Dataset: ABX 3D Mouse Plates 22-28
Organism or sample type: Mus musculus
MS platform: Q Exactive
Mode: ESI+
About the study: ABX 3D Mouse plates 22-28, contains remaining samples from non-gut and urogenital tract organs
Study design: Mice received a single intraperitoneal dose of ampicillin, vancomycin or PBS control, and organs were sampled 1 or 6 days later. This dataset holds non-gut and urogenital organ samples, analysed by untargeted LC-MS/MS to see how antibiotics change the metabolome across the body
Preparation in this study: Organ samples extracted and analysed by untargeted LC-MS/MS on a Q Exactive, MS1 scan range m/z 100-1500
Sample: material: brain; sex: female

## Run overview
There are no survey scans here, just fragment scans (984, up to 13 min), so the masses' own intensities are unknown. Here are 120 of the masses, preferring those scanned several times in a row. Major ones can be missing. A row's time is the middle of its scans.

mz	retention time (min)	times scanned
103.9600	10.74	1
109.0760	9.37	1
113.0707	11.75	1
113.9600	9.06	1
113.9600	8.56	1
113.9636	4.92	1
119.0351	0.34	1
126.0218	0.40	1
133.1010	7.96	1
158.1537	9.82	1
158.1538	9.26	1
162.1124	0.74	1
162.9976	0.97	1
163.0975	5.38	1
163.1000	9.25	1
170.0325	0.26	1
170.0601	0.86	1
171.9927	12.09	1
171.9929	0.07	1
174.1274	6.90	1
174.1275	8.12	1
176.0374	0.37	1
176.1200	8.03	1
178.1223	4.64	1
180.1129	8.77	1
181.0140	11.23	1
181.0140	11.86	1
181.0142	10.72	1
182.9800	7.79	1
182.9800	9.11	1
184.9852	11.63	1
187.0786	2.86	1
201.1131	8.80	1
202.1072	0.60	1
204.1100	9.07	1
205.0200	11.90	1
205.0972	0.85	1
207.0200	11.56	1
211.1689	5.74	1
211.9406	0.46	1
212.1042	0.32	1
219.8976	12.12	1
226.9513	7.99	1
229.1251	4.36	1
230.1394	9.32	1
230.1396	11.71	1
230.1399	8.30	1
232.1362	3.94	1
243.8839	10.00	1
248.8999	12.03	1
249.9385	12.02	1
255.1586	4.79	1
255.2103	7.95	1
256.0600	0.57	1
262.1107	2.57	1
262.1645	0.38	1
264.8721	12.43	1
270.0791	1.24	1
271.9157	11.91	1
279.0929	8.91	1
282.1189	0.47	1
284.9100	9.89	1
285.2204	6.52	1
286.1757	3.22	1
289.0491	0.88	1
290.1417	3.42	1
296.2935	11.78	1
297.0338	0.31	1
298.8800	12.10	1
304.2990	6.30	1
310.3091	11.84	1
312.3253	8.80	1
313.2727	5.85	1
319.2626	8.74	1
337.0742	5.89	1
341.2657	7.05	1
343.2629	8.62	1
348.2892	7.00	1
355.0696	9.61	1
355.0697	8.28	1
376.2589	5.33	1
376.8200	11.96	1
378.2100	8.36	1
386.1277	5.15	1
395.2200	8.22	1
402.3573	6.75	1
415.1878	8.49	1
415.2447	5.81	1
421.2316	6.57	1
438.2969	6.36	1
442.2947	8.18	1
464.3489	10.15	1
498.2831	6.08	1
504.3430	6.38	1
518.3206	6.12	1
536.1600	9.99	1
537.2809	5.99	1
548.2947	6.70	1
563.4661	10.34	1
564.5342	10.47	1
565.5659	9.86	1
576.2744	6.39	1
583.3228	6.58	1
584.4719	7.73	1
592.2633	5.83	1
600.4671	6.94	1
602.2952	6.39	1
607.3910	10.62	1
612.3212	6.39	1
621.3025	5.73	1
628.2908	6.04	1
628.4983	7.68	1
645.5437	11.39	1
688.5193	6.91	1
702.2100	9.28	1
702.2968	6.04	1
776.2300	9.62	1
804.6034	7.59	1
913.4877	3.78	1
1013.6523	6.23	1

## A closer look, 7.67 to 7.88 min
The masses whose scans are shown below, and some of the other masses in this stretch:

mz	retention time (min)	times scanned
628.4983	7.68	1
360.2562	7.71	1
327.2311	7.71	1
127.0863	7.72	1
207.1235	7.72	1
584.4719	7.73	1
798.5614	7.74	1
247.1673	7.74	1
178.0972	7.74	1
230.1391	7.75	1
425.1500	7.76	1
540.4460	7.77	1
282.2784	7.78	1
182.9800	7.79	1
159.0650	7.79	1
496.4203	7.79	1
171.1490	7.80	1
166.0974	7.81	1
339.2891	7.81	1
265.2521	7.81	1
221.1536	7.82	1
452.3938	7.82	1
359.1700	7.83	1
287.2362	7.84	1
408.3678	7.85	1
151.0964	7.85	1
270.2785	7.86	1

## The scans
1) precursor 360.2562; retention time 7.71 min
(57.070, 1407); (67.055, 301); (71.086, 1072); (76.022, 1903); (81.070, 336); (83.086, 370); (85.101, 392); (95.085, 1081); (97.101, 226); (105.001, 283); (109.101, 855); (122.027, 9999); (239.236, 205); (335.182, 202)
[M+H]+ of C19H37NO3S; a weak lead is N-palmitoyl-cysteine, CCCCCCCCCCCCCCCC(=O)NC(CS)C(=O)O or something close to it. Confidence 0.69.
Peak assignments: 57.070: C4H9+ | 71.086: C5H11+ | 76.022: C2H6NS+ | 95.085: C7H11+ | 109.101: C8H13+ | 122.027: C3H8NO2S+

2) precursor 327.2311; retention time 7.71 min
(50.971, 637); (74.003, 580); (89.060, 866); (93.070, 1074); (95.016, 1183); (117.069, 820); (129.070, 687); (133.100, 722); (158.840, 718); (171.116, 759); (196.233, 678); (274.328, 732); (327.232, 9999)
Best ion formula, uncertain: C22H31O2+. Confidence 0.65.
Peak assignments: 93.070: C7H9+ | 117.069: C9H9+ | 129.070: C10H9+ | 133.100: C10H13+ | 171.116: C13H15+ | 327.232: precursor
Chance of each structure for C22H30O2 [M+H]+: C#CC1(CCO)CCC2C3CCC4=CC(=O)CCC4C3CCC21C 10% | CC#CC1(O)CCC2C3C(C)CC4=CC(=O)CCC4C3CCC21C 8% | other 82%

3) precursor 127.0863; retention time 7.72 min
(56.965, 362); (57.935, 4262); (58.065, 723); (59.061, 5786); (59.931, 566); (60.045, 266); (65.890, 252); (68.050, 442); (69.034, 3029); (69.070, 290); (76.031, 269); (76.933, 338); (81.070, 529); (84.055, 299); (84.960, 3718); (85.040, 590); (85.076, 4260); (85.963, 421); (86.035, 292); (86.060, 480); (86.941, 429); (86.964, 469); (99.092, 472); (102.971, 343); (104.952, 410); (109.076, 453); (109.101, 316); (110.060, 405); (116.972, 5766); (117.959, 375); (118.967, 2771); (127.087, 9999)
Ion C6H11N2O+, likely [M+H]+ of C6H10N2O; structure open.

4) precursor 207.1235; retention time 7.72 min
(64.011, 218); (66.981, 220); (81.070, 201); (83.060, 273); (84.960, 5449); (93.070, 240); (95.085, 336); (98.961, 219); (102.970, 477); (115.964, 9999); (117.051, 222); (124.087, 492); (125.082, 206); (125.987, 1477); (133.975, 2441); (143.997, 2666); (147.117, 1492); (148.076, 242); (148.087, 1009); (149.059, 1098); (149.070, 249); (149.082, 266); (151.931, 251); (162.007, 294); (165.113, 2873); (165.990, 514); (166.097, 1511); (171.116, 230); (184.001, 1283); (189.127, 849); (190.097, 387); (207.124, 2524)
Best ion formula, uncertain: C10H15N4O+. This ion alone may not settle the call. Some main peaks are unassigned, so the spectrum may be mixed.

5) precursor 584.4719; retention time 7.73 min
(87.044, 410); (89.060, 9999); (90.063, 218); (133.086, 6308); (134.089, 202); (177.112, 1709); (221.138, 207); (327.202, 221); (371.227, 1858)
[M+NH4]+ of C30H62O9; a weak lead is CCCCCCCCCCCCCCOCCOCCOCCOCCOCCOCCOCCOCCO or something close to it. Confidence 0.60.
Peak assignments: 87.044: C4H7O2+ | 89.060: C4H9O2+ | 133.086: C6H13O3+ | 177.112: C8H17O4+ | 371.227: C16H35O9+

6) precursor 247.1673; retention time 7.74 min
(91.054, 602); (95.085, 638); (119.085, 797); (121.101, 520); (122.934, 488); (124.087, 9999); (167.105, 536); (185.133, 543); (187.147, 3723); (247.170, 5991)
Best ion formula, uncertain: C16H23O2+.

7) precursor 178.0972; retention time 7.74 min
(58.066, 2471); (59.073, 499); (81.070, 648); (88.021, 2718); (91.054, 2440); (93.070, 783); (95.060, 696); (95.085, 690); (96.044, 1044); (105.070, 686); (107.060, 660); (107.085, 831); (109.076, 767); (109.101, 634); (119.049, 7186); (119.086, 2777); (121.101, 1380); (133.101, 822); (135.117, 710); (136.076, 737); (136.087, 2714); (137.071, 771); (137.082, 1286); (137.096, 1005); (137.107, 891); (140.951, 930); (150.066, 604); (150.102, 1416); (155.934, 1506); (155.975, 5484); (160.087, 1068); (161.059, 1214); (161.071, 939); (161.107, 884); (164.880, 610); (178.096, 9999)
Best ion formula, uncertain: C9H12N3O+. The call may need more than this one scan. Confidence 0.81.
Peak assignments: 58.066: C3H8N+ | 81.070: C6H9+ (loss of C3H3N3O) | 91.054: C7H7+ (loss of C2H5N3O) | 93.070: C7H9+ (loss of C2H3N3O) | 95.060: C5H7N2+ (loss of C4H5NO) | 95.085: C7H11+ (loss of C2HN3O) | 96.044: C5H6NO+ (loss of C4H6N2) | 105.070: C8H9+ (loss of CH3N3O) | 107.060: C6H7N2+ (loss of C3H5NO) | 107.085: C8H11+ (loss of CHN3O) | 109.076: C6H9N2+ (loss of C3H3NO) | 119.049: C8H7O+ (loss of CH5N3) | 136.076: C8H10NO+ (loss of CH2N2) | 136.087: C7H10N3+ (loss of C2H2O) | 137.071: C7H9N2O+ (loss of C2H3N) | 150.066: C7H8N3O+ (loss of C2H4) | 150.102: C8H12N3+ (loss of CO) | 160.087: C9H10N3+ (loss of H2O) | 161.071: C9H9N2O+ (loss of NH3) | 178.096: precursor

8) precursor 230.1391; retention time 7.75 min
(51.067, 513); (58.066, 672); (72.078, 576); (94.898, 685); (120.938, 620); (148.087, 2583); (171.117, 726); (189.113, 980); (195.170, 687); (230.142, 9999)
Low-mass fragments fit 148.087 C8H10N3+, 58.066 C3H8N+. Candidate ion formulas, none certain: C12H16N5+, score 0.09.

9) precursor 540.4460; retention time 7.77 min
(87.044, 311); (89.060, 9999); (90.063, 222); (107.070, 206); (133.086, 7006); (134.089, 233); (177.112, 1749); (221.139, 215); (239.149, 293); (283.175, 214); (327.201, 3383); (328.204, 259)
[M+NH4]+ of C28H58O8; a weak lead is CCCCCCCCCCCCCCOCCOCCOCCOCCOCCOCCOCCO or something close to it. Confidence 0.61. Class: Organooxygen compounds.
Peak assignments: 327.201: C14H31O8+

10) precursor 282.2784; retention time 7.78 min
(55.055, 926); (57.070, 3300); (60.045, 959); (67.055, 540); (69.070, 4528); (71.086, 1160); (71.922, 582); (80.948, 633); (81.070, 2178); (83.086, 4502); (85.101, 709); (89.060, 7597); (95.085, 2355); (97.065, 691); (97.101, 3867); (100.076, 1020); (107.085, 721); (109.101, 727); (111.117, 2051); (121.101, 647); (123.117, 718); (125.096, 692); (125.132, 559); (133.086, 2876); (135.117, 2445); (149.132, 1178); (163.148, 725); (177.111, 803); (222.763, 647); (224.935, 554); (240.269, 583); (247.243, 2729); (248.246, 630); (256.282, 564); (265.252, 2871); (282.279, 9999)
The ion is C18H36NO+. Confidence 1.00.
Peak assignments: 55.055: C4H7+ | 57.070: C4H9+ | 60.045: C2H6NO+ | 67.055: C5H7+ | 69.070: C5H9+ | 71.086: C5H11+ | 81.070: C6H9+ | 83.086: C6H11+ | 85.101: C6H13+ | 95.085: C7H11+ | 97.065: C6H9O+ | 97.101: C7H13+ | 100.076: C5H10NO+ | 107.085: C8H11+ | 109.101: C8H13+ | 111.117: C8H15+ | 121.101: C9H13+ | 123.117: C9H15+ | 125.096: C8H13O+ | 125.132: C9H17+ | 135.117: C10H15+ | 149.132: C11H17+ | 240.269: C16H34N+ (loss of C2H2O) | 247.243: C18H31+ (loss of H2O + NH3) | 265.252: C18H33O+ (loss of NH3) | 282.279: precursor

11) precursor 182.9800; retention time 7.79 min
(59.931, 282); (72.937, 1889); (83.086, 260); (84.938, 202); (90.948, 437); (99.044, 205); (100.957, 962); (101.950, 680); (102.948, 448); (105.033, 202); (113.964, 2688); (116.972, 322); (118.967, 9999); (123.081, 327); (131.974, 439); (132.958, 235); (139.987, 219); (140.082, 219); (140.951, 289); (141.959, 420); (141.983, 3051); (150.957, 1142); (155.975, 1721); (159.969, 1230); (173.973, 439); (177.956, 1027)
Reads as inorganic or metal-containing ion. Confidence 0.80.

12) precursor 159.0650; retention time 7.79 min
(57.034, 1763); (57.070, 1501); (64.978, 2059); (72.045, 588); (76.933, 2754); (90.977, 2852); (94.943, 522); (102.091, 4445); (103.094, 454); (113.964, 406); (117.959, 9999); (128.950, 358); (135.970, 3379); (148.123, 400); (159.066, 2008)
Reads as inorganic or metal-containing ion. A better scan would help confirm this. Confidence 0.78.

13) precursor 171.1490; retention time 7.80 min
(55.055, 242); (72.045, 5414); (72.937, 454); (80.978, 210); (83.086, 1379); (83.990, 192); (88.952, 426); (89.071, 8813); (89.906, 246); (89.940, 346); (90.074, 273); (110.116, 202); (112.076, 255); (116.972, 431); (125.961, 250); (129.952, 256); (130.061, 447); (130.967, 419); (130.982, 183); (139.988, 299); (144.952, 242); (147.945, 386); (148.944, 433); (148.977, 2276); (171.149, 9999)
[M+H]+ of C9H18N2O; best candidate, uncertain: 3-Cyclohexyl-1,1-dimethylurea, CN(C)C(=O)NC1CCCCC1. Confidence 0.57.
Peak assignments: 72.045: C3H6NO+ (loss of C6H13N) | 83.086: C6H11+ (loss of C3H8N2O) | 89.071: C3H9N2O+ (loss of C6H10) | 171.149: precursor
Chance of each structure for C9H18N2O [M+H]+: 3-Cyclohexyl-1,1-dimethylurea, CN(C)C(=O)NC1CCCCC1 57% | other 43%

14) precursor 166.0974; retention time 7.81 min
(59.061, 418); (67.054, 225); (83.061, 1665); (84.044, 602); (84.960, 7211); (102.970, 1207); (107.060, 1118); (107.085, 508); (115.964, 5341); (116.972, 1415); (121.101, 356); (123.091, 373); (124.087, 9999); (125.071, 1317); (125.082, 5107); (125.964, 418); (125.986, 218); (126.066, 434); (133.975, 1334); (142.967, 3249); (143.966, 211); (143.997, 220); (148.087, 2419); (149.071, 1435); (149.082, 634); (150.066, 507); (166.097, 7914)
Best ion formula, uncertain: C8H12N3O+.

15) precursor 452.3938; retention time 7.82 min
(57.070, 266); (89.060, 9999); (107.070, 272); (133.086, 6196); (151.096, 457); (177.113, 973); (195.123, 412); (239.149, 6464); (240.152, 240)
[M+NH4]+ of C24H50O6; probably CCCCCCCCCCCCCCOCCOCCOCCOCCOCCO or a near isomer. Confidence 0.75. Class: Organooxygen compounds.
Peak assignments: 151.096: C6H15O4+ | 195.123: C8H19O5+ | 239.149: C10H23O6+

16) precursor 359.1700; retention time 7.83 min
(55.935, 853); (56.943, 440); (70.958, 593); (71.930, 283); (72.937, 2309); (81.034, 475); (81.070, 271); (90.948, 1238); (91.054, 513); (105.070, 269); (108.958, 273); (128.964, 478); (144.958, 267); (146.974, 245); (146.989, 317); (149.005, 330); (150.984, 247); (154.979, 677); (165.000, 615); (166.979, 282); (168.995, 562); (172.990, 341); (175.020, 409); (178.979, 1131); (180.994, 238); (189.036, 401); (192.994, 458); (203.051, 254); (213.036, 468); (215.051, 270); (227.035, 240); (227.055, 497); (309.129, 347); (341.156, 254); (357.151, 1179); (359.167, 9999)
Likely iron adduct ion: FeC17H35O2S+. Confidence 0.81.

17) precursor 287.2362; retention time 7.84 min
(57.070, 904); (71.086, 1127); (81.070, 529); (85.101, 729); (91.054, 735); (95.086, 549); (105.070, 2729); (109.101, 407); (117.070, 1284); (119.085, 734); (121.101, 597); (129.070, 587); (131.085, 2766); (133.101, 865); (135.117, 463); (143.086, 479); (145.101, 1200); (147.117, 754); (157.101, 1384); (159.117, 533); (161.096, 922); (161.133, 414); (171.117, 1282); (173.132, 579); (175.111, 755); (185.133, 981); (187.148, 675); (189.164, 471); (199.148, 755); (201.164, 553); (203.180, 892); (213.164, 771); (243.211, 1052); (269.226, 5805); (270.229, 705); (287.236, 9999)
Ion C20H31O+, likely [M+H-H2O]+ of C20H32O2; structure open. Confidence 0.86.
Peak assignments: 57.070: C4H9+ | 71.086: C5H11+ | 81.070: C6H9+ | 85.101: C6H13+ | 91.054: C7H7+ | 95.086: C7H11+ | 105.070: C8H9+ | 109.101: C8H13+ | 117.070: C9H9+ | 119.085: C9H11+ | 121.101: C9H13+ | 129.070: C10H9+ | 131.085: C10H11+ | 133.101: C10H13+ | 135.117: C10H15+ | 143.086: C11H11+ | 145.101: C11H13+ | 147.117: C11H15+ | 157.101: C12H13+ | 159.117: C12H15+ | 161.096: C11H13O+ | 161.133: C12H17+ | 171.117: C13H15+ | 173.132: C13H17+ | 175.111: C12H15O+ | 185.133: C14H17+ | 187.148: C14H19+ | 189.164: C14H21+ (loss of C6H10O) | 199.148: C15H19+ (loss of C5H12O) | 201.164: C15H21+ (loss of C5H10O) | 203.180: C15H23+ (loss of C5H8O) | 213.164: C16H21+ (loss of C4H10O) | 243.211: C18H27+ (loss of C2H4O) | 269.226: C20H29+ (loss of H2O) | 287.236: precursor

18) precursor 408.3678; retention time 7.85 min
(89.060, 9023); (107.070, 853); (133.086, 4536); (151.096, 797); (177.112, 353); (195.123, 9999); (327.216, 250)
[M+NH4]+ of C22H46O5; a weak lead is 2-[2-[2-(2-tetradecoxyethoxy)ethoxy]ethoxy]ethanol, CCCCCCCCCCCCCCOCCOCCOCCOCCO or something close to it. Confidence 0.65.
Peak assignments: 107.070: C4H11O3+ | 151.096: C6H15O4+ | 195.123: C8H19O5+

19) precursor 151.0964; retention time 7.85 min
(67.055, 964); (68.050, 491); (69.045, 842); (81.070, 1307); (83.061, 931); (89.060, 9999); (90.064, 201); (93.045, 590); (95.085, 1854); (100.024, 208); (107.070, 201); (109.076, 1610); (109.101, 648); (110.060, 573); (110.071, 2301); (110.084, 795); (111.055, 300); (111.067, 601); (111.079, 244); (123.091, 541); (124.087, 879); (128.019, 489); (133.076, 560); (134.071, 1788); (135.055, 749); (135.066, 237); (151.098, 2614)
Losses from the precursor: NH3 to 134.071. Low-mass fragments fit 134.071 C7H8N3+, 124.087 C6H10N3+, 123.091 C7H11N2+, 109.076 C6H9N2+, 93.045 C5H5N2+, 89.060 C4H9O2+, 83.061 C4H7N2+, 69.045 C3H5N2+. Possible markers: 89.060 (polyethylene glycol unit). Candidate ion formulas, none certain: C6H15O4+, score 0.17.

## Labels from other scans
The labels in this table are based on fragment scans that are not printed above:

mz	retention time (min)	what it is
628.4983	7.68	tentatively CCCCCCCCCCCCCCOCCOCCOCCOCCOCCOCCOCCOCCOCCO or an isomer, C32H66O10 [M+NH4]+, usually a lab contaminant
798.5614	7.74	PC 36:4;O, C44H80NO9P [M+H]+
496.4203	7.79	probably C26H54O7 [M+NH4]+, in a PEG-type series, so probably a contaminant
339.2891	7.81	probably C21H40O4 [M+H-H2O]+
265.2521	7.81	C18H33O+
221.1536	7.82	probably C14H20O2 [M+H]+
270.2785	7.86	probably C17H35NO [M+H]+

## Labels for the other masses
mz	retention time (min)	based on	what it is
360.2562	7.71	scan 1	tentatively N-palmitoyl-cysteine or an isomer, C19H37NO3S [M+H]+
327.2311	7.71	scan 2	tentatively C22H31O2+
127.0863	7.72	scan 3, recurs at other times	probably C6H10N2O [M+H]+ (perhaps background, or a peak's tail)
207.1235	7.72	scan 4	tentatively C10H15N4O+ (the spectrum may be mixed)
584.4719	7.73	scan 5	tentatively CCCCCCCCCCCCCCOCCOCCOCCOCCOCCOCCOCCOCCO or an isomer, C30H62O9 [M+NH4]+, usually a lab contaminant
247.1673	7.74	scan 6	tentatively C16H23O2+
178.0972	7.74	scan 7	tentatively C9H12N3O+
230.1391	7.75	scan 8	unknown
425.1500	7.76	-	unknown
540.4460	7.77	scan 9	tentatively CCCCCCCCCCCCCCOCCOCCOCCOCCOCCOCCOCCO or an isomer, C28H58O8 [M+NH4]+, usually a lab contaminant
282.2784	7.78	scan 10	C18H36NO+
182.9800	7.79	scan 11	probably an inorganic or metal-containing ion
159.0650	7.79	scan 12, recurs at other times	probably an inorganic or metal-containing ion (perhaps background, or a peak's tail)
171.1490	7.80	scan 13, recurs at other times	tentatively 3-Cyclohexyl-1,1-dimethylurea, C9H18N2O [M+H]+ (perhaps background, or a peak's tail)
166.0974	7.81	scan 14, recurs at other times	tentatively C8H12N3O+ (perhaps background, or a peak's tail)
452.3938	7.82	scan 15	likely CCCCCCCCCCCCCCOCCOCCOCCOCCOCCO or an isomer, C24H50O6 [M+NH4]+, usually a lab contaminant
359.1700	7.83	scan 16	probably an iron adduct ion
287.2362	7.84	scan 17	probably C20H32O2 [M+H-H2O]+
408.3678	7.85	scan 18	tentatively 2-[2-[2-(2-tetradecoxyethoxy)ethoxy]ethoxy]ethanol or an isomer, C22H46O5 [M+NH4]+, usually a lab contaminant
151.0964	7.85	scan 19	unknown